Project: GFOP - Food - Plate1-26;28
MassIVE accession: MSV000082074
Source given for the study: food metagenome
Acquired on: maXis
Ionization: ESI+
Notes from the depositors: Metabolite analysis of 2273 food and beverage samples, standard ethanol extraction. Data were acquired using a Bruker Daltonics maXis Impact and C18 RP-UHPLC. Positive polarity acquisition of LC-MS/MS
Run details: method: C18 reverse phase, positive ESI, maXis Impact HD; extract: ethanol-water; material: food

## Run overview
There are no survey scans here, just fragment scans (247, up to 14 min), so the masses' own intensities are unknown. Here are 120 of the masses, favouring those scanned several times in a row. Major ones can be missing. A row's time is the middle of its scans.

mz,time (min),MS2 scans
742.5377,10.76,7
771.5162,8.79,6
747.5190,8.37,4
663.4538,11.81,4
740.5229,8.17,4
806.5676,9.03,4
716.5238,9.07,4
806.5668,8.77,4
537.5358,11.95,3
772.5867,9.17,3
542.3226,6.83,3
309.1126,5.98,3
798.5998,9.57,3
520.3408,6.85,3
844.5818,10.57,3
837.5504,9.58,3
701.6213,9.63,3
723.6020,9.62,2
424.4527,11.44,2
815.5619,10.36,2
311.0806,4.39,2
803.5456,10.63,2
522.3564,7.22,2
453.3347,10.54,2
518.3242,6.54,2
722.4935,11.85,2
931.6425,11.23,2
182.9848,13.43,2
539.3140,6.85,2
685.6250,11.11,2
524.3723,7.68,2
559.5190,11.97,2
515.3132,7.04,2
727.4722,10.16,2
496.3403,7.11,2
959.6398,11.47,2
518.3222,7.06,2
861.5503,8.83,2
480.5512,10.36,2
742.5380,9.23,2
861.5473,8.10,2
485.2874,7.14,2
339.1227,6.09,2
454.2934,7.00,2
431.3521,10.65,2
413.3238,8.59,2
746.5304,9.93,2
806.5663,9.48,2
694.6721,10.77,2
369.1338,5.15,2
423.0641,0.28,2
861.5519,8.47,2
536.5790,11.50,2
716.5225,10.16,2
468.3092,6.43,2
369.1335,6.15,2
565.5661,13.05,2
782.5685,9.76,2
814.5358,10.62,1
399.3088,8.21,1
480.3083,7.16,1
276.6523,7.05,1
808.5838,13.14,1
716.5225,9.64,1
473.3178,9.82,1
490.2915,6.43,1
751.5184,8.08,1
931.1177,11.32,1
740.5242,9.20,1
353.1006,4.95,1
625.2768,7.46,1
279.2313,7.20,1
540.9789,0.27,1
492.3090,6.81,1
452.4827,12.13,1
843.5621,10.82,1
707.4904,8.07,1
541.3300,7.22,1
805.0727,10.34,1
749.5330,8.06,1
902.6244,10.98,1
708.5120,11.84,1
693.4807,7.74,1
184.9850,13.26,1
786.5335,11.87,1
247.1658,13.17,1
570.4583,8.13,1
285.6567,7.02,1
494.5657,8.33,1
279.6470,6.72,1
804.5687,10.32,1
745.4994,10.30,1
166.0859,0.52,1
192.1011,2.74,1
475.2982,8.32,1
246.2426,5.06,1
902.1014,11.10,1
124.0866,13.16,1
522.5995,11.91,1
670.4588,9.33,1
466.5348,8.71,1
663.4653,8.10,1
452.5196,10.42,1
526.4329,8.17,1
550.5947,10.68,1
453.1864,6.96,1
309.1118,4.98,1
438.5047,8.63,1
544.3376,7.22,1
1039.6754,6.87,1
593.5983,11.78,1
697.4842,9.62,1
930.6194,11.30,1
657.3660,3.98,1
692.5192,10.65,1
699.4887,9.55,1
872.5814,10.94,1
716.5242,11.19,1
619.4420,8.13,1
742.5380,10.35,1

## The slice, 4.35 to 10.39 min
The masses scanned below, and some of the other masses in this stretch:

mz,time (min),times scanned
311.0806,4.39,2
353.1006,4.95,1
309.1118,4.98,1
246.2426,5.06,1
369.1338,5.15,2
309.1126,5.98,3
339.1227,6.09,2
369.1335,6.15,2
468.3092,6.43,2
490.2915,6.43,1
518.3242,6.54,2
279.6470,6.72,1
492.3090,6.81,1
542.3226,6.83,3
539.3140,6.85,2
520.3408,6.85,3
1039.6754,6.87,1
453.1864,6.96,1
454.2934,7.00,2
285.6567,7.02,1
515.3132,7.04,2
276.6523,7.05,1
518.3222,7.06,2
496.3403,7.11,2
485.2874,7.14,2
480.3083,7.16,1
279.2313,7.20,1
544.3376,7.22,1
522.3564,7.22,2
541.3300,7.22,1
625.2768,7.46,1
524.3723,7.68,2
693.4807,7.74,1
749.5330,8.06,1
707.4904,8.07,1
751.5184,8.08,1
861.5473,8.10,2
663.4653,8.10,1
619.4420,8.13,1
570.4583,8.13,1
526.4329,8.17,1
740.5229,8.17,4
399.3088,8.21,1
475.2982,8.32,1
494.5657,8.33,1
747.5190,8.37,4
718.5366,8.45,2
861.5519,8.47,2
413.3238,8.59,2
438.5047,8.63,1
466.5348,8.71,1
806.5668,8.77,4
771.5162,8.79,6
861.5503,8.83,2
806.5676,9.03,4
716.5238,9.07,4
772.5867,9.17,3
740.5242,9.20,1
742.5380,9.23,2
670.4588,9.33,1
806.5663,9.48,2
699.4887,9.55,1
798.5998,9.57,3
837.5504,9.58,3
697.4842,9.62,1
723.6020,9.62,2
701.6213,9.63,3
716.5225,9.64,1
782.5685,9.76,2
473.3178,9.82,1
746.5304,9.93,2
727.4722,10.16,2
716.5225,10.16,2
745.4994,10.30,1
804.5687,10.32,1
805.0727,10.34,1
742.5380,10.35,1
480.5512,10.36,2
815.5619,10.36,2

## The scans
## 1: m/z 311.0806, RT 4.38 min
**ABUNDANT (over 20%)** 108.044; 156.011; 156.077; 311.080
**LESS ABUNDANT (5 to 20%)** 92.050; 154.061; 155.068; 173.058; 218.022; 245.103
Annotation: Likely Sulfadimethoxine, COc1cc(NS(=O)(=O)c2ccc(N)cc2)nc(OC)n1 (C12H14N4O4S, [M+H]+). Confidence 0.79. Class: Benzene and substituted derivatives.
Peak assignments: 92.050 = C6H6N+; 108.044 = C6H6NO+; 154.061 = C6H8N3O2+; 156.011 = C6H6NO2S+; 156.077 = C6H10N3O2+; 218.022 = C6H8N3O4S+; 245.103 = C12H13N4O2+; 311.080 = C12H15N4O4S+ (precursor)
Ranked candidates for C12H14N4O4S [M+H]+: 0.79 Sulfadimethoxine, COc1cc(NS(=O)(=O)c2ccc(N)cc2)nc(OC)n1; 0.09 sulphamoprine, COc1cc(OC)nc(NS(=O)(=O)c2ccc(N)cc2)n1; 0.05 Sulfadoxine, COc1ncnc(NS(=O)(=O)c2ccc(N)cc2)c1OC; 0.07 not listed

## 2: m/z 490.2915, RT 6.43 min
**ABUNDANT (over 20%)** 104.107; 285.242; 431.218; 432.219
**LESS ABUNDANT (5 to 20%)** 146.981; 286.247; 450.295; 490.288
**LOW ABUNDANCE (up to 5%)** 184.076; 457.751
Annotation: Tentatively the lipid LPC 14:0 (C22H46NO7P, [M+Na]+). Confidence 0.69.
Peak assignments: 104.107 = C5H14NO+; 146.981 = C2H5NaO4P+; 285.242 = C17H33O3+; 431.218 = C19H37NaO7P+; 490.288 = C22H46NNaO7P+ (precursor)

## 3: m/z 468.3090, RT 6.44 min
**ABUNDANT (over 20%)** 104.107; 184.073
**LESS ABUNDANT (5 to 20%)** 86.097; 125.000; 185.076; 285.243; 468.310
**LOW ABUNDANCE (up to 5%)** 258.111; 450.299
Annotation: Comes out with scan 2, and the two masses fit one molecule, C22H46NO7P, as [M+Na]+ there and [M+H]+ here. [M+H]+ of LPC 14:0, C22H46NO7P (rule-based lipid annotation).
Peak assignments: 86.097 = C5H12N+; 104.107 = C5H14NO+; 125.000 = C2H6O4P+; 285.243 = C17H33O3+; 468.310 = C22H47NO7P+ (precursor)

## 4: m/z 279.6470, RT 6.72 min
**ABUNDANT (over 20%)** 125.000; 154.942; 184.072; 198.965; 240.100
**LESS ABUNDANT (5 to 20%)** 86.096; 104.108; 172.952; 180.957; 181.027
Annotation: Not annotated.

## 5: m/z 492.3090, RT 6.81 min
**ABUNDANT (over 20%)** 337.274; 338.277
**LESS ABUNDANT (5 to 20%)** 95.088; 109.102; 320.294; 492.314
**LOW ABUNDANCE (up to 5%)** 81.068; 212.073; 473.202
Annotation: C24H47NO7P+; most likely C24H46NO7P as [M+H]+. No structure assigned. Confidence 0.92. Class: Glycerophospholipids. A better scan would help confirm this.
Peak assignments: 109.102 = C8H13+; 320.294 = C21H38NO+; 337.274 = C21H37O3+; 492.314 = C24H47NO7P+ (precursor)
Ranked candidates for C24H46NO7P [M+H]+: 0.18 CCCCCC=CCC=CCCCCCCCC(=O)OCC(O)COP(=O)(O)OCCNC (in silico); 0.82 not listed

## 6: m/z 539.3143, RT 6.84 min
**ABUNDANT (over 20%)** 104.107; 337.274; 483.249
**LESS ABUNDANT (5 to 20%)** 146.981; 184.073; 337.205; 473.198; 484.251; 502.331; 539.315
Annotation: By mass alone: 104.107 C5H14NO+. Commonly read as 104.107 (choline), though other structures fit.

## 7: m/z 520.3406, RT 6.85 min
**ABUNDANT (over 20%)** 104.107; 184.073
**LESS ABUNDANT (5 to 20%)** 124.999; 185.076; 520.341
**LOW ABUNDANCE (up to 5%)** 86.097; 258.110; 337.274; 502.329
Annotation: [M+H]+ of LPC 18:2, C26H50NO7P (rule-based lipid annotation).
Peak assignments: 86.097 = C5H12N+; 104.107 = C5H14NO+; 124.999 = C2H6O4P+; 520.341 = C26H51NO7P+ (precursor)

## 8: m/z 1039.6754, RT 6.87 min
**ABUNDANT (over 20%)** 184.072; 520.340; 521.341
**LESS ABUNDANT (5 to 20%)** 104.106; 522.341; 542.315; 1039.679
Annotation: Comes out with scan 7, and the two masses fit one molecule, C26H50NO7P, as [M+H]+ there and [2M+H]+ here. That would make the ion C52H101N2O14P2+.

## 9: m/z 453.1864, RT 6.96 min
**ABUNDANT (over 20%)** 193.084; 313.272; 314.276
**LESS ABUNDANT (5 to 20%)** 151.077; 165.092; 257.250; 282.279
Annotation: Best ion formula, uncertain: C24H30NaO7+. Much of the strong signal is not assigned to this ion.

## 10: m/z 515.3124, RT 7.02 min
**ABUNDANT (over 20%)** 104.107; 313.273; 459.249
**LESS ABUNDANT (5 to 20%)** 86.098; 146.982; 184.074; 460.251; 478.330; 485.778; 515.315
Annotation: Mass differences fit C4H8 to 459.249. By mass alone: 104.107 C5H14NO+. Commonly read as 104.107 (choline), though other structures fit.

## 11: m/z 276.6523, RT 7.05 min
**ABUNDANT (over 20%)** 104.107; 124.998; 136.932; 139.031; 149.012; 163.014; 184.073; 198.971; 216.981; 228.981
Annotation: Not annotated.

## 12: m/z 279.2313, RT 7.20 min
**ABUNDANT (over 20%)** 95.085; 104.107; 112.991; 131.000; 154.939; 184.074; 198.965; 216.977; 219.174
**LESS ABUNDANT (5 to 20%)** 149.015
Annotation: By mass alone: 95.085 C7H11+.

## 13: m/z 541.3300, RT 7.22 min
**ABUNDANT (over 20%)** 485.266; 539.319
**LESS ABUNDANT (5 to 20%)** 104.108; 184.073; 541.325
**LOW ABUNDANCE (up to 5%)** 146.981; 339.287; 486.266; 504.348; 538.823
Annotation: Mass differences fit C4H8 to 485.266. By mass alone: 104.108 C5H14NO+.

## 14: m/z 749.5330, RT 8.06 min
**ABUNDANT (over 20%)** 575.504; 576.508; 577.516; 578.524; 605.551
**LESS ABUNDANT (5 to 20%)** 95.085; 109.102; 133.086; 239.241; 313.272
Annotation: Composition C40H78O10P+; not identified further.

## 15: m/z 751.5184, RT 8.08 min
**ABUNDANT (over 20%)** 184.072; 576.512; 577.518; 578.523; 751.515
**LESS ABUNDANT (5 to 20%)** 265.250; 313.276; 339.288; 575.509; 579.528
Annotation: Best ion formula, uncertain: C37H76NaO13+. This ion alone may not settle the call. Confidence 0.69.
Peak assignments: 265.250 = C16H34NaO+; 339.288 = C19H40NaO3+; 577.518 = C35H70NaO4+; 751.515 = C37H76NaO13+ (precursor)

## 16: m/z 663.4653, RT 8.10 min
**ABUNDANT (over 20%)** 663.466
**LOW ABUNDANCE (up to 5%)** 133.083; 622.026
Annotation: Best ion formula, uncertain: C33H68NaO11+. This ion alone may not settle the call.

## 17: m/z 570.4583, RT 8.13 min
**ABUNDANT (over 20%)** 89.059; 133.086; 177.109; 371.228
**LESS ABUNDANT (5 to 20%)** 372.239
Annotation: Best ion formula, uncertain: C29H64NO9+. Confidence 0.86.
Peak assignments: 89.059 = C4H9O2+; 133.086 = C6H13O3+; 371.228 = C16H35O9+

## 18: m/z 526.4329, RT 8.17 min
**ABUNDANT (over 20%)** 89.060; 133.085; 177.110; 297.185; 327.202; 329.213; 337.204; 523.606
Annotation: C27H60NO8+; most likely C27H56O8 as [M+NH4]+. No structure assigned. Confidence 0.85. Class: Organooxygen compounds. A better scan would help confirm this.
Peak assignments: 327.202 = C14H31O8+
Ranked candidates for C27H56O8 [M+NH4]+: 0.15 CCCCCCCCCCCCCOCCOCCOCCOCCOCCOCCOCCO; 0.05 CCCCCCCCCCCC(C)OCCOCCOCCOCCOCCOCCOCCO (in silico); 0.80 not listed

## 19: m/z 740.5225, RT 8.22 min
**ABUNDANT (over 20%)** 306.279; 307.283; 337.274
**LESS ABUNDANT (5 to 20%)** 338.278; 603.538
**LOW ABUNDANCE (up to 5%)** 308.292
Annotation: Likely LNAPE 18:2/N-18:2, CCCCCC=CCC=CCCCCCCCC(=O)NCCOP(=O)(O)OCC(O)COC(=O)CCCCCCCC=CCC=CCCCCC or a close isomer (C41H74NO8P, [M+H]+). Confidence 0.73. Class: Glycerophospholipids.
Peak assignments: 306.279 = C20H36NO+; 337.274 = C21H37O3+; 603.538 = C39H71O4+

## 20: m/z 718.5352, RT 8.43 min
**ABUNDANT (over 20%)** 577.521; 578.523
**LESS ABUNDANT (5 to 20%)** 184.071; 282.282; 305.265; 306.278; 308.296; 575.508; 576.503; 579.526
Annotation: Composition C39H77NO8P+; not identified further. Confidence 0.96. Class: Glycerophospholipids. A better scan would help confirm this.
Peak assignments: 306.278 = C20H36NO+; 308.296 = C20H38NO+; 577.521 = C37H69O4+

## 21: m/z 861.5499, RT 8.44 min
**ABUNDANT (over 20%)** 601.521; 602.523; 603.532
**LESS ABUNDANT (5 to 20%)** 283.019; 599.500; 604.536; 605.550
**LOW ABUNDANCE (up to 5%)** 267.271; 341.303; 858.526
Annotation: C45H82O13P+; most likely C45H81O13P as [M+H]+. No structure assigned. Confidence 0.82.
Peak assignments: 601.521 = C39H69O4+; 603.532 = C39H71O4+; 605.550 = C39H73O4+

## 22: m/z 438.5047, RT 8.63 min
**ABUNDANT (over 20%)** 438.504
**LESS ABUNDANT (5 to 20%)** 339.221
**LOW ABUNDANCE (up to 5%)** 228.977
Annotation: Best ion formula, uncertain: C30H64N+. A better scan would help confirm this.

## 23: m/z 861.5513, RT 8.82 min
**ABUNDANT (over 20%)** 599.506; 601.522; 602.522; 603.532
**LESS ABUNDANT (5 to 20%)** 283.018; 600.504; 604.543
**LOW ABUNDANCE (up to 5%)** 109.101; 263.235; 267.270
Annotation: C45H82O13P+; most likely C45H81O13P as [M+H]+. No structure assigned. Confidence 0.81.
Peak assignments: 109.101 = C8H13+; 599.506 = C39H67O4+; 601.522 = C39H69O4+; 603.532 = C39H71O4+

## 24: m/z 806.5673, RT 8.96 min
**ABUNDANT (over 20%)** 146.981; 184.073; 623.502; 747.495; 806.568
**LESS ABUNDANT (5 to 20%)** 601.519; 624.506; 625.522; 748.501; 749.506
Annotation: C46H81NO8P+; most likely C46H80NO8P as [M+H]+. No structure assigned. Confidence 0.93. Class: Glycerophospholipids.
Peak assignments: 601.519 = C39H69O4+; 747.495 = C43H72O8P+; 806.568 = C46H81NO8P+ (precursor)

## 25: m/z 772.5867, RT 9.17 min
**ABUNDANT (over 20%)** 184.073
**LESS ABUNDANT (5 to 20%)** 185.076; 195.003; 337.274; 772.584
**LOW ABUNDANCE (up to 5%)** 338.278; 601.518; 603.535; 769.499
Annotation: Best ion formula, uncertain: C43H83NO8P+. Confidence 0.67.
Peak assignments: 337.274 = C21H37O3+; 603.535 = C39H71O4+; 772.584 = C43H83NO8P+ (precursor)

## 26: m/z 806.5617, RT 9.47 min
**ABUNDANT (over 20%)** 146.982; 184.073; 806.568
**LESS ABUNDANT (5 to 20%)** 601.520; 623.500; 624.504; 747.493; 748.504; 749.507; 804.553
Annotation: Probably PC 38:7, C46H78NO8P, as [M+H]+. The selected precursor is its M+2 isotope peak. Confidence 0.75.

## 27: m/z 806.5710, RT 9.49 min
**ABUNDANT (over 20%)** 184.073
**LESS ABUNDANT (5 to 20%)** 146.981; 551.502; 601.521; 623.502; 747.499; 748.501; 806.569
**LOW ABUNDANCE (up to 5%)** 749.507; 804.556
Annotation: C46H81NO8P+; most likely C46H80NO8P as [M+H]+. No structure assigned. Confidence 0.92. Class: Glycerophospholipids.
Peak assignments: 551.502 = C35H67O4+; 601.521 = C39H69O4+; 747.499 = C43H72O8P+; 806.569 = C46H81NO8P+ (precursor)

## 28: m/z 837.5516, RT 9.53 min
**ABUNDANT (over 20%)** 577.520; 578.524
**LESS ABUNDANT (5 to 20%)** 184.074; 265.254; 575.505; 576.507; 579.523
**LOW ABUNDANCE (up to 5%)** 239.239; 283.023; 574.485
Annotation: Probably PI 34:1, C43H81O13P, as [M+H]+. This ion alone may not settle the call. Confidence 0.85.
Peak assignments: 265.254 = C18H33O+; 575.505 = C37H67O4+; 577.520 = C37H69O4+

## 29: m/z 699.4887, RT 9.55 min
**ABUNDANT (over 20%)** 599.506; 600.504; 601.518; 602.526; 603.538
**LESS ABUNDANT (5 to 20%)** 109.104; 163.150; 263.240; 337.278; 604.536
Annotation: Probably PA 36:4, C39H69O8P, as [M+H]+. The selected precursor is its M+2 isotope peak. Confidence 0.75.

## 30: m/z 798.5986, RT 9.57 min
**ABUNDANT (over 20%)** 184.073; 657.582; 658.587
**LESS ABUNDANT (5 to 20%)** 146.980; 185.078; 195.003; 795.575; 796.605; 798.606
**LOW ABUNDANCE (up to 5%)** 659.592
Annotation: Composition C45H85NO8P+; not identified further. Confidence 0.96. Class: Glycerophospholipids.
Peak assignments: 657.582 = C43H77O4+; 658.587 = C39H81NO4P+; 798.606 = C45H85NO8P+ (precursor)

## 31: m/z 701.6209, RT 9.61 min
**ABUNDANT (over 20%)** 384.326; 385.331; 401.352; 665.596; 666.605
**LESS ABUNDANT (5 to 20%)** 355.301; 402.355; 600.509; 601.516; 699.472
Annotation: Best ion formula, uncertain: C44H81N2O4+. Confidence 0.67. Class: Fatty Acyls.
Peak assignments: 355.301 = C25H39O+; 384.326 = C26H42NO+; 401.352 = C26H45N2O+; 665.596 = C44H77N2O2+; 666.605 = C44H78N2O2+•
Ranked candidates for C44H80N2O4 [M+H]+: 0.28 CCCCCCC(O)CCCCCCCCCCC(=O)NCc1cccc(CNC(=O)CCCCCCCCCCC(O)CCCCCC)c1; 0.17 CCCCCCC(O)CCCCCCCCCCC(=O)NCc1ccc(CNC(=O)CCCCCCCCCCC(O)CCCCCC)cc1; 0.03 CCCCCCCC(O)CCCCCCCCCC(=O)NCc1cccc(CNC(=O)CCCCCCCCCC(O)CCCCCCC)c1; 0.52 not listed

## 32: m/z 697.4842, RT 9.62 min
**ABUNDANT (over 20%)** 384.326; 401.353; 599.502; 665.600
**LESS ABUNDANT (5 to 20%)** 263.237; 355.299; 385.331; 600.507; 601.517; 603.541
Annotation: Best ion formula, uncertain: C39H70O8P+. Confidence 0.54. Class: Glycerophospholipids.
Peak assignments: 263.237 = C18H31O+; 355.299 = C25H39O+; 599.502 = C39H67O4+; 601.517 = C39H69O4+

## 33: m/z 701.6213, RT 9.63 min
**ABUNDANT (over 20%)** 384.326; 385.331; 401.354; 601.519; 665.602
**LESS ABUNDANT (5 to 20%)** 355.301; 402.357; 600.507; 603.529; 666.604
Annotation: Best ion formula, uncertain: C44H81N2O4+. Confidence 0.67. Class: Fatty Acyls.
Peak assignments: 355.301 = C25H39O+; 384.326 = C26H42NO+; 401.354 = C26H45N2O+; 601.519 = C39H69O4+; 666.604 = C44H78N2O2+•
Ranked candidates for C44H80N2O4 [M+H]+: 0.28 CCCCCCC(O)CCCCCCCCCCC(=O)NCc1cccc(CNC(=O)CCCCCCCCCCC(O)CCCCCC)c1; 0.17 CCCCCCC(O)CCCCCCCCCCC(=O)NCc1ccc(CNC(=O)CCCCCCCCCCC(O)CCCCCC)cc1; 0.03 CCCCCCCC(O)CCCCCCCCCC(=O)NCc1cccc(CNC(=O)CCCCCCCCCC(O)CCCCCCC)c1; 0.52 not listed

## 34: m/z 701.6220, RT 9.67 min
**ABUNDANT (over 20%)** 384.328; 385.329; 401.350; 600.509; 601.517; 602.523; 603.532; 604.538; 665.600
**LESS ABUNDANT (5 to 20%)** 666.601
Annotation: Best ion formula, uncertain: C44H81N2O4+. Confidence 0.67.
Peak assignments: 384.328 = C26H42NO+; 600.509 = C39H68O4+•; 601.517 = C39H69O4+; 603.532 = C39H71O4+; 665.600 = C44H77N2O2+
Ranked candidates for C44H80N2O4 [M+H]+: 0.15 CCCCCCC(O)CCCCCCCCCCC(=O)NCc1cccc(CNC(=O)CCCCCCCCCCC(O)CCCCCC)c1; 0.09 CCCCCCC(O)CCCCCCCCCCC(=O)NCc1ccc(CNC(=O)CCCCCCCCCCC(O)CCCCCC)cc1; 0.04 CCCC(O)CCCCCCCCCCCCCC(=O)NCc1cccc(CNC(=O)CCCCCCCCCCCCCC(O)CCC)c1; 0.03 CCC(O)CCCCCCCCCCCCCCC(=O)NCc1cccc(CNC(=O)CCCCCCCCCCCCCCC(O)CC)c1; 0.03 CCCC(O)CCCCCCCCCCCCCC(=O)NCc1ccc(CNC(=O)CCCCCCCCCCCCCC(O)CCC)cc1; 0.66 not listed

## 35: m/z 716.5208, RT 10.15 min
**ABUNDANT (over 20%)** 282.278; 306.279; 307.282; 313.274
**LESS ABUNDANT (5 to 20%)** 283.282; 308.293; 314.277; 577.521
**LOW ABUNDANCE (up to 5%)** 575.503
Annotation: C39H75NO8P+; most likely C39H74NO8P as [M+H]+. No structure assigned. Confidence 0.95. Class: Glycerophospholipids.
Peak assignments: 282.278 = C18H36NO+; 306.279 = C20H36NO+; 313.274 = C19H37O3+; 575.503 = C37H67O4+; 577.521 = C37H69O4+

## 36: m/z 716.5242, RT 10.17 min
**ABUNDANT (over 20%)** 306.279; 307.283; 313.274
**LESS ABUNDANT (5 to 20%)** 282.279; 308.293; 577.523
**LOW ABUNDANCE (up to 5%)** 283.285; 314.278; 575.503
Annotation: C39H75NO8P+; most likely C39H74NO8P as [M+H]+. No structure assigned. Confidence 0.96. Class: Glycerophospholipids.
Peak assignments: 282.279 = C18H36NO+; 306.279 = C20H36NO+; 313.274 = C19H37O3+

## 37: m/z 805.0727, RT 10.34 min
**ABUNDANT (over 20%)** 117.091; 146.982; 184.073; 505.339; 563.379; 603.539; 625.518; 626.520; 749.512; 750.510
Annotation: By mass alone: 117.091 C6H13O2+.

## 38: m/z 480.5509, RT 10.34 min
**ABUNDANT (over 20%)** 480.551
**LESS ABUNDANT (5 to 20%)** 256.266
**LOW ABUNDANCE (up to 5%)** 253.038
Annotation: Best ion formula, uncertain: C33H70N+. A better scan would help confirm this.

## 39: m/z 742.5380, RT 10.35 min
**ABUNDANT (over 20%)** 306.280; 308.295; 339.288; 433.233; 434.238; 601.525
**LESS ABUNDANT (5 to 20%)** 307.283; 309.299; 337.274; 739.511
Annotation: Best ion formula, uncertain: C41H77NO8P+. Confidence 0.68. Class: Glycerophospholipids.
Peak assignments: 306.280 = C20H36NO+; 308.295 = C20H38NO+; 337.274 = C21H37O3+; 339.288 = C21H39O3+; 433.233 = C21H38O7P+

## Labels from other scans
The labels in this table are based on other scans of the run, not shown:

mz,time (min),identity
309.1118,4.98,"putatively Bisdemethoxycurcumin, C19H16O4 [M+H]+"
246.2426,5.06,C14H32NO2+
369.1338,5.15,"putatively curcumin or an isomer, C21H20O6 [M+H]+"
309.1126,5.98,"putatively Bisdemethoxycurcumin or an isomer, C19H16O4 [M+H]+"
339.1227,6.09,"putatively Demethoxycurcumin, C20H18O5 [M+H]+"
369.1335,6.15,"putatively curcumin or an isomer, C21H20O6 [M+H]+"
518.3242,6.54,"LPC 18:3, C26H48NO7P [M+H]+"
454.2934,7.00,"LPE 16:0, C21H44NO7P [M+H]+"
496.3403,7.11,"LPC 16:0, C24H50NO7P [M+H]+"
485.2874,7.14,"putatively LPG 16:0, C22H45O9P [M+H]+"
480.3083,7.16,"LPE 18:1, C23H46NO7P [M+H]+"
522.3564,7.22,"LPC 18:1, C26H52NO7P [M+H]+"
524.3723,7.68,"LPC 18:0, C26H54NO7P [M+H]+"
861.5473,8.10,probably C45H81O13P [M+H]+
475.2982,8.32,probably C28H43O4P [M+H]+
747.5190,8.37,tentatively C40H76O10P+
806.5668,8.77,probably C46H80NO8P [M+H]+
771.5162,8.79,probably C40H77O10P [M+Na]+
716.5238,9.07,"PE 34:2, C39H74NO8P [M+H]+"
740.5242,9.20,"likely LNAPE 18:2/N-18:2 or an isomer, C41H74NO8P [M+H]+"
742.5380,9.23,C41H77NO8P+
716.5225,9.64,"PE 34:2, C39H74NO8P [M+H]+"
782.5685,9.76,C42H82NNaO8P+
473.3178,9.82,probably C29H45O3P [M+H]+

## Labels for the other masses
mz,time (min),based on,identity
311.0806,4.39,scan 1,"likely Sulfadimethoxine, C12H14N4O4S [M+H]+, often an added standard"
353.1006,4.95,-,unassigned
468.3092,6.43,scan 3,"LPC 14:0, C22H46NO7P [M+H]+"
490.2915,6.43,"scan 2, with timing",probably [M+Na]+ of the molecule that gives 468.3092 (LPC 14:0)
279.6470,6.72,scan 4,unassigned
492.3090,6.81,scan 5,probably C24H46NO7P [M+H]+
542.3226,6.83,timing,probably [M+Na]+ of the molecule that gives 520.3408 (LPC 18:2)
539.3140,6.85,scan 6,unassigned
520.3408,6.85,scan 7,"LPC 18:2, C26H50NO7P [M+H]+"
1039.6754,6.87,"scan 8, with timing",probably [2M+H]+ of the molecule that gives 520.3408 (LPC 18:2)
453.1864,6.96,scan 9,tentatively C24H30NaO7+ (the spectrum may be mixed)
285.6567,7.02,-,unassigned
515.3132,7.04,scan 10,unassigned
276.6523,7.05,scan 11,unassigned
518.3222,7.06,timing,probably [M+Na]+ of the molecule that gives 496.3403 (LPC 16:0)
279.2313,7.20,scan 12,unassigned
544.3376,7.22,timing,probably [M+Na]+ of the molecule that gives 522.3564 (LPC 18:1)
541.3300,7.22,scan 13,unassigned
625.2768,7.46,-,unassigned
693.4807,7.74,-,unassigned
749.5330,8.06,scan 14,probably C40H78O10P+
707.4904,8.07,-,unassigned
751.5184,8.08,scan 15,tentatively C37H76NaO13+
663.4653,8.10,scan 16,tentatively C33H68NaO11+
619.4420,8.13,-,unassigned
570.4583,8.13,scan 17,tentatively C29H64NO9+
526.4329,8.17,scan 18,probably C27H56O8 [M+NH4]+
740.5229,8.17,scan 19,"likely LNAPE 18:2/N-18:2 or an isomer, C41H74NO8P [M+H]+"
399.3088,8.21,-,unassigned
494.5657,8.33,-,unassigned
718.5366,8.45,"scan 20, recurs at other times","probably C39H77NO8P+ (perhaps background, or a peak's tail)"
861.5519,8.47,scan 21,probably C45H81O13P [M+H]+
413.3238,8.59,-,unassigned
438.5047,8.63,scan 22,tentatively C30H64N+
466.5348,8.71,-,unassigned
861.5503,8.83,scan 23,probably C45H81O13P [M+H]+
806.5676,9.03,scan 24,probably C46H80NO8P [M+H]+
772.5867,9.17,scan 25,tentatively C43H83NO8P+
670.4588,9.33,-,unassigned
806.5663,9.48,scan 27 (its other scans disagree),probably C46H80NO8P [M+H]+
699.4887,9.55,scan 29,perhaps an isotope peak of C39H70O8P+
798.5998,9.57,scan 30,C45H85NO8P+
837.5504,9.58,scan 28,"likely PI 34:1, C43H81O13P [M+H]+"
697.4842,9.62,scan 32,tentatively C39H70O8P+
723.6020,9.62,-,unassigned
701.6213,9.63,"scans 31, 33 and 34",tentatively C44H81N2O4+
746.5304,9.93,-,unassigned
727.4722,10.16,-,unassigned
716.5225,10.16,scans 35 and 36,probably C39H74NO8P [M+H]+
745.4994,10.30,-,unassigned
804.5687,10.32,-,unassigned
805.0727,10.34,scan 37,unassigned
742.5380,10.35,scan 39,tentatively C41H77NO8P+
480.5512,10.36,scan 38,tentatively C33H70N+
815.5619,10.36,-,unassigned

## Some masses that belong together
- At 6.43 min, 2 masses probably come from one molecule, LPC 14:0 (C22H46NO7P): 468.3092 [M+H]+ and 490.2915 [M+Na]+.
- At 6.85 min, 3 masses probably come from one molecule, LPC 18:2 (C26H50NO7P): 520.3408 [M+H]+, 542.3226 [M+Na]+ and 1039.6754 [2M+H]+.
- At 7.11 min, 2 masses probably come from one molecule, LPC 16:0 (C24H50NO7P): 496.3403 [M+H]+ and 518.3222 [M+Na]+.
- At 7.22 min, 2 masses probably come from one molecule, LPC 18:1 (C26H52NO7P): 522.3564 [M+H]+ and 544.3376 [M+Na]+.